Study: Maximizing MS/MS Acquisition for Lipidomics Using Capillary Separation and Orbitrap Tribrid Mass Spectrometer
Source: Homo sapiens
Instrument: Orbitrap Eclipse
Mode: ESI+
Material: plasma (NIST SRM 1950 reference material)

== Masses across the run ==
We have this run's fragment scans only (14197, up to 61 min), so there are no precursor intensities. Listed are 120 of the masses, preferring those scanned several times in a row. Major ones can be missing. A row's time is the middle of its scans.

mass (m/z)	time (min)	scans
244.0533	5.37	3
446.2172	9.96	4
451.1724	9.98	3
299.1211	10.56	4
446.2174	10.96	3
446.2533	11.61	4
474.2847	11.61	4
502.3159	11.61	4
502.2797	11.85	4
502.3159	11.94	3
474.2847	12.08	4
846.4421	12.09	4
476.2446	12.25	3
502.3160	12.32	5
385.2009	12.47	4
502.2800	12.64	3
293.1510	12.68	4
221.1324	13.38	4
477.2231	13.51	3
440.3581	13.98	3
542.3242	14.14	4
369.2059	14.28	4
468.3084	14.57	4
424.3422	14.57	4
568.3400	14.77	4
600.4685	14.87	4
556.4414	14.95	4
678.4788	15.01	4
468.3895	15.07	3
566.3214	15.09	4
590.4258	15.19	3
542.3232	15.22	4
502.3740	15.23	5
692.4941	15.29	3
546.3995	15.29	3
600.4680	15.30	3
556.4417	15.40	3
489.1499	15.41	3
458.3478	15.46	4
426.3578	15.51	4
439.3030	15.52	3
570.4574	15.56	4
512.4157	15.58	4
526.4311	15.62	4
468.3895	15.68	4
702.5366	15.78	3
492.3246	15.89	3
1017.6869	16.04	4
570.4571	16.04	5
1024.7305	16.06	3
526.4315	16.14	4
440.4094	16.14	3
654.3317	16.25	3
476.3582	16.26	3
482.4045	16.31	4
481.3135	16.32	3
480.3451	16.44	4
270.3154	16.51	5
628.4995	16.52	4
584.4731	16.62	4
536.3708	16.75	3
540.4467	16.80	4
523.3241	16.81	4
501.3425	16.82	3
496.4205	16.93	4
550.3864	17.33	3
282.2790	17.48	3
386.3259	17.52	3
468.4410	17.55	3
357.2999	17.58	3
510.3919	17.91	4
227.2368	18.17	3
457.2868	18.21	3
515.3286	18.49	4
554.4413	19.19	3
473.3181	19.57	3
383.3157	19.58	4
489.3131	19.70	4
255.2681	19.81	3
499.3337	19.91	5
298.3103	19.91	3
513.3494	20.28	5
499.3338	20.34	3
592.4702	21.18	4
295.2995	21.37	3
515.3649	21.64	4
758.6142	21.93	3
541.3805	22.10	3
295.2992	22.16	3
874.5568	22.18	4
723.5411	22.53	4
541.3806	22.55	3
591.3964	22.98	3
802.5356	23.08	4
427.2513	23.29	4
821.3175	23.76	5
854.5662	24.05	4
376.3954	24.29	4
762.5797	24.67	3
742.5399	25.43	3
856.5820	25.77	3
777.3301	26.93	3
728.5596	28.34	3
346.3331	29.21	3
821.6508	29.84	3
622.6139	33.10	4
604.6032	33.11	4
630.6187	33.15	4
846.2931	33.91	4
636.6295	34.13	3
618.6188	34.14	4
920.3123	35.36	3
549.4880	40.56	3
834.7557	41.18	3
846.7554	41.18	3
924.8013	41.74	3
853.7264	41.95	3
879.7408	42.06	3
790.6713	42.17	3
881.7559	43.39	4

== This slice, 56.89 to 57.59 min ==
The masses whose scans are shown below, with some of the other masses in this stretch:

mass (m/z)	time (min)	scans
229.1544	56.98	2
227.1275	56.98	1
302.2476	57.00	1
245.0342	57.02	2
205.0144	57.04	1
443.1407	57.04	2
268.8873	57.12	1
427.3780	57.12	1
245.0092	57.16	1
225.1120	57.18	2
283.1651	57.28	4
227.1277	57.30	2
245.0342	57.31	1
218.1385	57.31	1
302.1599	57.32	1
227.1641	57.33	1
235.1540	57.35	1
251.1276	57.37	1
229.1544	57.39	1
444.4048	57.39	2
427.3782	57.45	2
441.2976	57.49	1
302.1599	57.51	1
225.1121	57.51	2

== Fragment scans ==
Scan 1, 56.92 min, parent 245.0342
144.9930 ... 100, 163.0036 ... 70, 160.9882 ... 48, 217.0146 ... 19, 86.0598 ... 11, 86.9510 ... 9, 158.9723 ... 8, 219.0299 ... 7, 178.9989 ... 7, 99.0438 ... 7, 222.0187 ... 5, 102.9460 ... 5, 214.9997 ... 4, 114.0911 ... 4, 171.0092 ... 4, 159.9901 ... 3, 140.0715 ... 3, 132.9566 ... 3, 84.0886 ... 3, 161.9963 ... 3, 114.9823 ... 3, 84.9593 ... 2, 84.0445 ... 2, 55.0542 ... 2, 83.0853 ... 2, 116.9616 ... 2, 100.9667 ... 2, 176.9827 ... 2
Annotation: Tentative formulas, best first: C7H9N4O4S+ 0.59. The first would be C7H8N4O4S as [M+H]+. Under C7H9N4O4S+: peaks explained: 99.0438 C5H7O2+, 86.0598 C4H8NO+. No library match.

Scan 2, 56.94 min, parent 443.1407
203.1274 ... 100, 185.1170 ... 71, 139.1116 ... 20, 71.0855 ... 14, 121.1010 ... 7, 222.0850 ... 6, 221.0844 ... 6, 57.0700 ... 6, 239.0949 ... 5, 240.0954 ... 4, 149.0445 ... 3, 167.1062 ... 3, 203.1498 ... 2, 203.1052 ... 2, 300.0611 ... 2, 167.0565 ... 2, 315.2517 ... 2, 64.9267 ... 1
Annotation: Low-mass fragments fit 139.1116 C9H15O+, 121.1010 C9H13+, 71.0855 C5H11+, 57.0700 C4H9+. No formula scored well. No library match.

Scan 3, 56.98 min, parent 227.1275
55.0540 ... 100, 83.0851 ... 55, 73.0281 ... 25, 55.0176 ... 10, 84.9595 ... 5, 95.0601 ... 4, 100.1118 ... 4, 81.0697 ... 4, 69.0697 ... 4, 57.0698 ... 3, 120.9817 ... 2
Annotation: C12H19O4+; most likely C12H18O4 as [M+H]+. No structure assigned.
Peak assignments: 83.0851: C6H11+; 73.0281: C3H5O2+; 55.0540: C4H7+; 55.0176: C3H3O+
Chance of each structure for C12H18O4 [M+H]+: 49% 1,6-Bis(acryloyloxy)hexane, C=CC(=O)OCCCCCCOC(=O)C=C; 7% (3-methyl-5-prop-2-enoyloxypentyl) prop-2-enoate, C=CC(=O)OCCC(C)CCOC(=O)C=C; 4% 2-prop-2-enoyloxyhexyl prop-2-enoate, C=CC(=O)OCC(CCCC)OC(=O)C=C; 4% 5-prop-2-enoyloxyhexyl prop-2-enoate, C=CC(=O)OCCCCC(C)OC(=O)C=C; 36% not listed

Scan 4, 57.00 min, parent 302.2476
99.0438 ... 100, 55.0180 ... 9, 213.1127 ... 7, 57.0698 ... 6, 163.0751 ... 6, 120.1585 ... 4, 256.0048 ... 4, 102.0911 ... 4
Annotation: Low-mass fragments fit 99.0438 C5H7O2+, 57.0698 C4H9+, 55.0180 C3H3O+. No formula scored well. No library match.

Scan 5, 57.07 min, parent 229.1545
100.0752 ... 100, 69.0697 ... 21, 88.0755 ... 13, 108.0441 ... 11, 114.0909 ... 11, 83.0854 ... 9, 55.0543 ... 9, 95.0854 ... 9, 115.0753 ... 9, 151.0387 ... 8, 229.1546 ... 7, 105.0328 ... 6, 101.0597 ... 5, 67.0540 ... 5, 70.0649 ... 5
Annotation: Best ion formula, uncertain: C11H21N2O3+.
Peak assignments: 229.1546: C11H21N2O3+ (precursor); 115.0753: C6H11O2+; 114.0909: C6H12NO+; 108.0441: C6H6NO+; 105.0328: C7H5O+; 101.0597: C5H9O2+; 100.0752: C5H10NO+; 95.0854: C7H11+; 88.0755: C4H10NO+; 83.0854: C6H11+; 70.0649: C4H8N+; 69.0697: C5H9+; 67.0540: C5H7+; 55.0543: C4H7+

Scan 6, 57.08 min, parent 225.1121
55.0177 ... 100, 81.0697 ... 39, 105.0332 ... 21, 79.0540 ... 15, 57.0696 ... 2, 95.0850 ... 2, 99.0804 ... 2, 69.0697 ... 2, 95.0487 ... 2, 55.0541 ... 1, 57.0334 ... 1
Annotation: The ion is C12H17O4+.
Peak assignments: 105.0332: C7H5O+; 81.0697: C6H9+; 79.0540: C6H7+; 55.0177: C3H3O+

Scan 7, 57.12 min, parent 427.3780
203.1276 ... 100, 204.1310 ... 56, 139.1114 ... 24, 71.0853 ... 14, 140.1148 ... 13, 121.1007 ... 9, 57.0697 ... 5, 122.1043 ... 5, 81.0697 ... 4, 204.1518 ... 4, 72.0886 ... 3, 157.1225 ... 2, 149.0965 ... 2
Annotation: C26H51O4+; most likely C26H50O4 as [M+H]+. No structure assigned. Likely class: Fatty Acyls.
Peak assignments: 203.1276: C10H19O4+; 139.1114: C9H15O+; 121.1007: C9H13+; 81.0697: C6H9+; 71.0853: C5H11+; 57.0697: C4H9+

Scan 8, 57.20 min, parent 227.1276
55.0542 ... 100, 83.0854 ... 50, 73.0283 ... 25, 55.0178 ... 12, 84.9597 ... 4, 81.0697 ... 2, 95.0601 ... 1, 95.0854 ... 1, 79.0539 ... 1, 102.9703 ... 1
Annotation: C12H19O4+; most likely C12H18O4 as [M+H]+. No structure assigned.
Peak assignments: 83.0854: C6H11+; 73.0283: C3H5O2+; 55.0542: C4H7+; 55.0178: C3H3O+
Chance of each structure for C12H18O4 [M+H]+: 49% 1,6-Bis(acryloyloxy)hexane, C=CC(=O)OCCCCCCOC(=O)C=C; 7% (3-methyl-5-prop-2-enoyloxypentyl) prop-2-enoate, C=CC(=O)OCCC(C)CCOC(=O)C=C; 4% 2-prop-2-enoyloxyhexyl prop-2-enoate, C=CC(=O)OCC(CCCC)OC(=O)C=C; 4% 5-prop-2-enoyloxyhexyl prop-2-enoate, C=CC(=O)OCCCCC(C)OC(=O)C=C; 36% not listed

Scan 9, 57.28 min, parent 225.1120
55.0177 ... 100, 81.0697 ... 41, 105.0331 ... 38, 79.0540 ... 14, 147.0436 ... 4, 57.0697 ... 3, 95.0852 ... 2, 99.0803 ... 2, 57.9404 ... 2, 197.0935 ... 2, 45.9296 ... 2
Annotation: The ion is C12H17O4+.
Peak assignments: 147.0436: C9H7O2+; 105.0331: C7H5O+; 81.0697: C6H9+; 79.0540: C6H7+; 55.0177: C3H3O+

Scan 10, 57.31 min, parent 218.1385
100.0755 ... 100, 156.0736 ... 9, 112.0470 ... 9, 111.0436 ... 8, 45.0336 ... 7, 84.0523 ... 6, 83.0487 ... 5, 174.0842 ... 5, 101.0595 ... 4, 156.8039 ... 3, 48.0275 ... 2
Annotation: The ion is C10H20NO4+.
Peak assignments: 111.0436: C6H7O2+; 100.0755: C5H10NO+; 83.0487: C5H7O+; 45.0336: C2H5O+

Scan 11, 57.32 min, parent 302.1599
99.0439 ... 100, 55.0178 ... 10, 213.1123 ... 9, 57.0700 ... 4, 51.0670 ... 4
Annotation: C14H24NO6+; most likely C14H20O6 as [M+NH4]+. No structure assigned.
Peak assignments: 213.1123: C11H17O4+; 99.0439: C5H7O2+; 57.0700: C4H9+; 55.0178: C3H3O+

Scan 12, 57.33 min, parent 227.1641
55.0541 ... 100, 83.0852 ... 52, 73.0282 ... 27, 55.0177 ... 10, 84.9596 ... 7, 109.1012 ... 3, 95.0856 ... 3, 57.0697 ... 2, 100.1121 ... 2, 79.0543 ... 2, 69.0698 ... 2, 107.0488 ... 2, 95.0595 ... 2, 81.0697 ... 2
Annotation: The ion is C13H23O3+.
Peak assignments: 83.0852: C6H11+; 73.0282: C3H5O2+; 55.0541: C4H7+; 55.0177: C3H3O+

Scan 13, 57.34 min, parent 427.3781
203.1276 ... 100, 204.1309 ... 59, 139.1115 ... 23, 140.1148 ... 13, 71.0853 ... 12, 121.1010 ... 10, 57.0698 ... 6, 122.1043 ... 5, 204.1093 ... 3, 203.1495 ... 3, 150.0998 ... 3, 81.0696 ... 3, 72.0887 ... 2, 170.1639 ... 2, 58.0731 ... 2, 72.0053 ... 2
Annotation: C26H51O4+; most likely C26H50O4 as [M+H]+. No structure assigned.
Peak assignments: 203.1276: C10H19O4+; 139.1115: C9H15O+; 121.1010: C9H13+; 71.0853: C5H11+; 57.0698: C4H9+

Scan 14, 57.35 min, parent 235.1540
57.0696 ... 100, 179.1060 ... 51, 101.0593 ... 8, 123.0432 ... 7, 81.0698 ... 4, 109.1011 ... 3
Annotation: C11H23O5+; most likely C11H22O5 as [M+H]+. No structure assigned.
Peak assignments: 123.0432: C7H7O2+; 101.0593: C5H9O2+; 57.0696: C4H9+

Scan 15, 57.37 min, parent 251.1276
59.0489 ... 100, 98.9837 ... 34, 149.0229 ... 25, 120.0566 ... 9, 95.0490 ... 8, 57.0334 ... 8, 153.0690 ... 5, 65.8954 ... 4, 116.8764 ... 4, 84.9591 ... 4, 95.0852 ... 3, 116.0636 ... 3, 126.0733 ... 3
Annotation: C14H19O4+; most likely C14H18O4 as [M+H]+. No structure assigned.
Peak assignments: 153.0690: C12H9+; 149.0229: C8H5O3+; 95.0490: C6H7O+; 59.0489: C3H7O+; 57.0334: C3H5O+
Chance of each structure for C14H18O4 [M+H]+: 28% Dipropyl phthalate, CCCOC(=O)c1ccccc1C(=O)OCCC; 6% CC1COC(c2ccc(C3OCC(C)O3)cc2)O1; 3% ethyl 2-(4-acetylphenoxy)-2-methylpropanoate, CCOC(=O)C(C)(C)Oc1ccc(C(C)=O)cc1; 3% CC(C)(O)C(=O)c1ccc(C(=O)C(C)(C)O)cc1; 60% not listed

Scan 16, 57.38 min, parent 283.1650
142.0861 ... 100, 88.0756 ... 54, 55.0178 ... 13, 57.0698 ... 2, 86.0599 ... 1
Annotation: Best ion formula, uncertain: C14H23N2O4+.
Peak assignments: 142.0861: C7H12NO2+; 88.0756: C4H10NO+; 55.0178: C3H3O+

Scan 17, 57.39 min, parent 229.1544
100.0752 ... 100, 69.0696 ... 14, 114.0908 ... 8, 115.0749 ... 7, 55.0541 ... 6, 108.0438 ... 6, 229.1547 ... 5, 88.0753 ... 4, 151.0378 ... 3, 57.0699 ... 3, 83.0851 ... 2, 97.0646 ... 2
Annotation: Best ion formula, uncertain: C11H21N2O3+.
Peak assignments: 229.1547: C11H21N2O3+ (precursor); 115.0749: C6H11O2+; 114.0908: C6H12NO+; 108.0438: C6H6NO+; 100.0752: C5H10NO+; 69.0696: C5H9+; 55.0541: C4H7+

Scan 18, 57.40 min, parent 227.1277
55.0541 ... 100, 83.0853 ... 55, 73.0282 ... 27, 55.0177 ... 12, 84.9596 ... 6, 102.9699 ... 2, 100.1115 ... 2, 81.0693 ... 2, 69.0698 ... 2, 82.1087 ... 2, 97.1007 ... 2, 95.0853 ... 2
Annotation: C12H19O4+; most likely C12H18O4 as [M+H]+. No structure assigned.
Peak assignments: 83.0853: C6H11+; 73.0282: C3H5O2+; 55.0541: C4H7+; 55.0177: C3H3O+
Chance of each structure for C12H18O4 [M+H]+: 49% 1,6-Bis(acryloyloxy)hexane, C=CC(=O)OCCCCCCOC(=O)C=C; 7% (3-methyl-5-prop-2-enoyloxypentyl) prop-2-enoate, C=CC(=O)OCCC(C)CCOC(=O)C=C; 4% 2-prop-2-enoyloxyhexyl prop-2-enoate, C=CC(=O)OCC(CCCC)OC(=O)C=C; 4% 5-prop-2-enoyloxyhexyl prop-2-enoate, C=CC(=O)OCCCCC(C)OC(=O)C=C; 36% not listed

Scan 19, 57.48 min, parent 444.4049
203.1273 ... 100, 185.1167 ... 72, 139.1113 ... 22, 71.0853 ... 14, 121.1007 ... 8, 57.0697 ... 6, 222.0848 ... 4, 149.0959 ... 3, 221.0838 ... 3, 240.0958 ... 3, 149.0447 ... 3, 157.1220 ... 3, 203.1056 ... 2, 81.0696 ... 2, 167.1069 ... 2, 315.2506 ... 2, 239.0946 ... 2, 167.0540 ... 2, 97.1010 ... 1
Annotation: The ion is C26H54NO4+.
Peak assignments: 203.1273: C10H19O4+; 185.1167: C10H17O3+; 139.1113: C9H15O+; 121.1007: C9H13+; 71.0853: C5H11+; 57.0697: C4H9+

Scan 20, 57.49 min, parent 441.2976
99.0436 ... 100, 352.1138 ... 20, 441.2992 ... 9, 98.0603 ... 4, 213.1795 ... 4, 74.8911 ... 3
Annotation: Best structure, with high confidence: Maxacalcitol, C=C1C(=CC=C2CCCC3(C)C2CCC3C(C)OCCC(C)(C)O)CC(O)CC1O (C26H42O4, [M+Na]+).
Peak assignments: 441.2992: C26H42NaO4+ (precursor); 99.0436: C5H7O2+
Chance of each structure for C26H42O4 [M+Na]+: 93% Maxacalcitol, C=C1C(=CC=C2CCCC3(C)C2CCC3C(C)OCCC(C)(C)O)CC(O)CC1O; 7% not listed

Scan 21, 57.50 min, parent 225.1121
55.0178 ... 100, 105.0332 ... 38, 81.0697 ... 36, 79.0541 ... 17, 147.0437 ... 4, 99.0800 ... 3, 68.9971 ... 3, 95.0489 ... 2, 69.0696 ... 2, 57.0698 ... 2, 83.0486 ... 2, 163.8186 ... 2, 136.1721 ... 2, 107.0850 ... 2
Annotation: The ion is C12H17O4+.
Peak assignments: 147.0437: C9H7O2+; 105.0332: C7H5O+; 81.0697: C6H9+; 79.0541: C6H7+; 55.0178: C3H3O+

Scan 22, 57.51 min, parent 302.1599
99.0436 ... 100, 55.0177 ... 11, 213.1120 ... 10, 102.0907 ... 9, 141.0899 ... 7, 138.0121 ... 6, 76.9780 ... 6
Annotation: C14H24NO6+; most likely C14H20O6 as [M+NH4]+. No structure assigned.
Peak assignments: 213.1120: C11H17O4+; 141.0899: C8H13O2+; 99.0436: C5H7O2+; 55.0177: C3H3O+

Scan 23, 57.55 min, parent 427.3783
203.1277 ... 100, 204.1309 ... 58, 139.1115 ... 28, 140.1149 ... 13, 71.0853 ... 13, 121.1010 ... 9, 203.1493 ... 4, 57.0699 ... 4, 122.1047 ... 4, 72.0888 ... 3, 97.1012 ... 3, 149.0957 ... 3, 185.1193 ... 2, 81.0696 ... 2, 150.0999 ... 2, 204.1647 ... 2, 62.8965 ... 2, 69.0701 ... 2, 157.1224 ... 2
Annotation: C26H51O4+; most likely C26H50O4 as [M+H]+. No structure assigned.
Peak assignments: 203.1277: C10H19O4+; 139.1115: C9H15O+; 121.1010: C9H13+; 71.0853: C5H11+

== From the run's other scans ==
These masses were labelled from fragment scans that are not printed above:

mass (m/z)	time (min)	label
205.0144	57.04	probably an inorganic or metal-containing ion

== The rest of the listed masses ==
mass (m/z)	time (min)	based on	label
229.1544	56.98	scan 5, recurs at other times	tentatively C11H21N2O3+ (perhaps background, or a peak's tail)
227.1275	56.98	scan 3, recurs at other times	probably C12H18O4 [M+H]+ (perhaps background, or a peak's tail)
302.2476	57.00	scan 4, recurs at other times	unknown (perhaps background, or a peak's tail)
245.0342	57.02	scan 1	unknown
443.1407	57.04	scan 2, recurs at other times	unknown (perhaps background, or a peak's tail)
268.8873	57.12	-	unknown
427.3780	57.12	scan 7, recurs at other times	probably C26H50O4 [M+H]+ (perhaps background, or a peak's tail)
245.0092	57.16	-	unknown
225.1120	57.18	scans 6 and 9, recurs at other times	C12H17O4+ (perhaps background, or a peak's tail)
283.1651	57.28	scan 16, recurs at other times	tentatively C14H23N2O4+ (perhaps background, or a peak's tail)
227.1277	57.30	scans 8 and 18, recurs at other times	probably C12H18O4 [M+H]+ (perhaps background, or a peak's tail)
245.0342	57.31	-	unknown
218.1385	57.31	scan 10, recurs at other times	C10H20NO4+ (perhaps background, or a peak's tail)
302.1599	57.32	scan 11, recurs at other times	probably C14H20O6 [M+NH4]+ (perhaps background, or a peak's tail)
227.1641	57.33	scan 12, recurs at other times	C13H23O3+ (perhaps background, or a peak's tail)
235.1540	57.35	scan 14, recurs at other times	probably C11H22O5 [M+H]+ (perhaps background, or a peak's tail)
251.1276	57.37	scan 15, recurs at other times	probably C14H18O4 [M+H]+ (perhaps background, or a peak's tail)
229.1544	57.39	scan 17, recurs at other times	tentatively C11H21N2O3+ (perhaps background, or a peak's tail)
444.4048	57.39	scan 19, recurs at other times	C26H54NO4+ (perhaps background, or a peak's tail)
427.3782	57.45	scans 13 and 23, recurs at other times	probably C26H50O4 [M+H]+ (perhaps background, or a peak's tail)
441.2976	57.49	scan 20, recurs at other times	Maxacalcitol, C26H42O4 [M+Na]+ (perhaps background, or a peak's tail)
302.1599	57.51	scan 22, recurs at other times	probably C14H20O6 [M+NH4]+ (perhaps background, or a peak's tail)
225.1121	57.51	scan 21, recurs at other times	C12H17O4+ (perhaps background, or a peak's tail)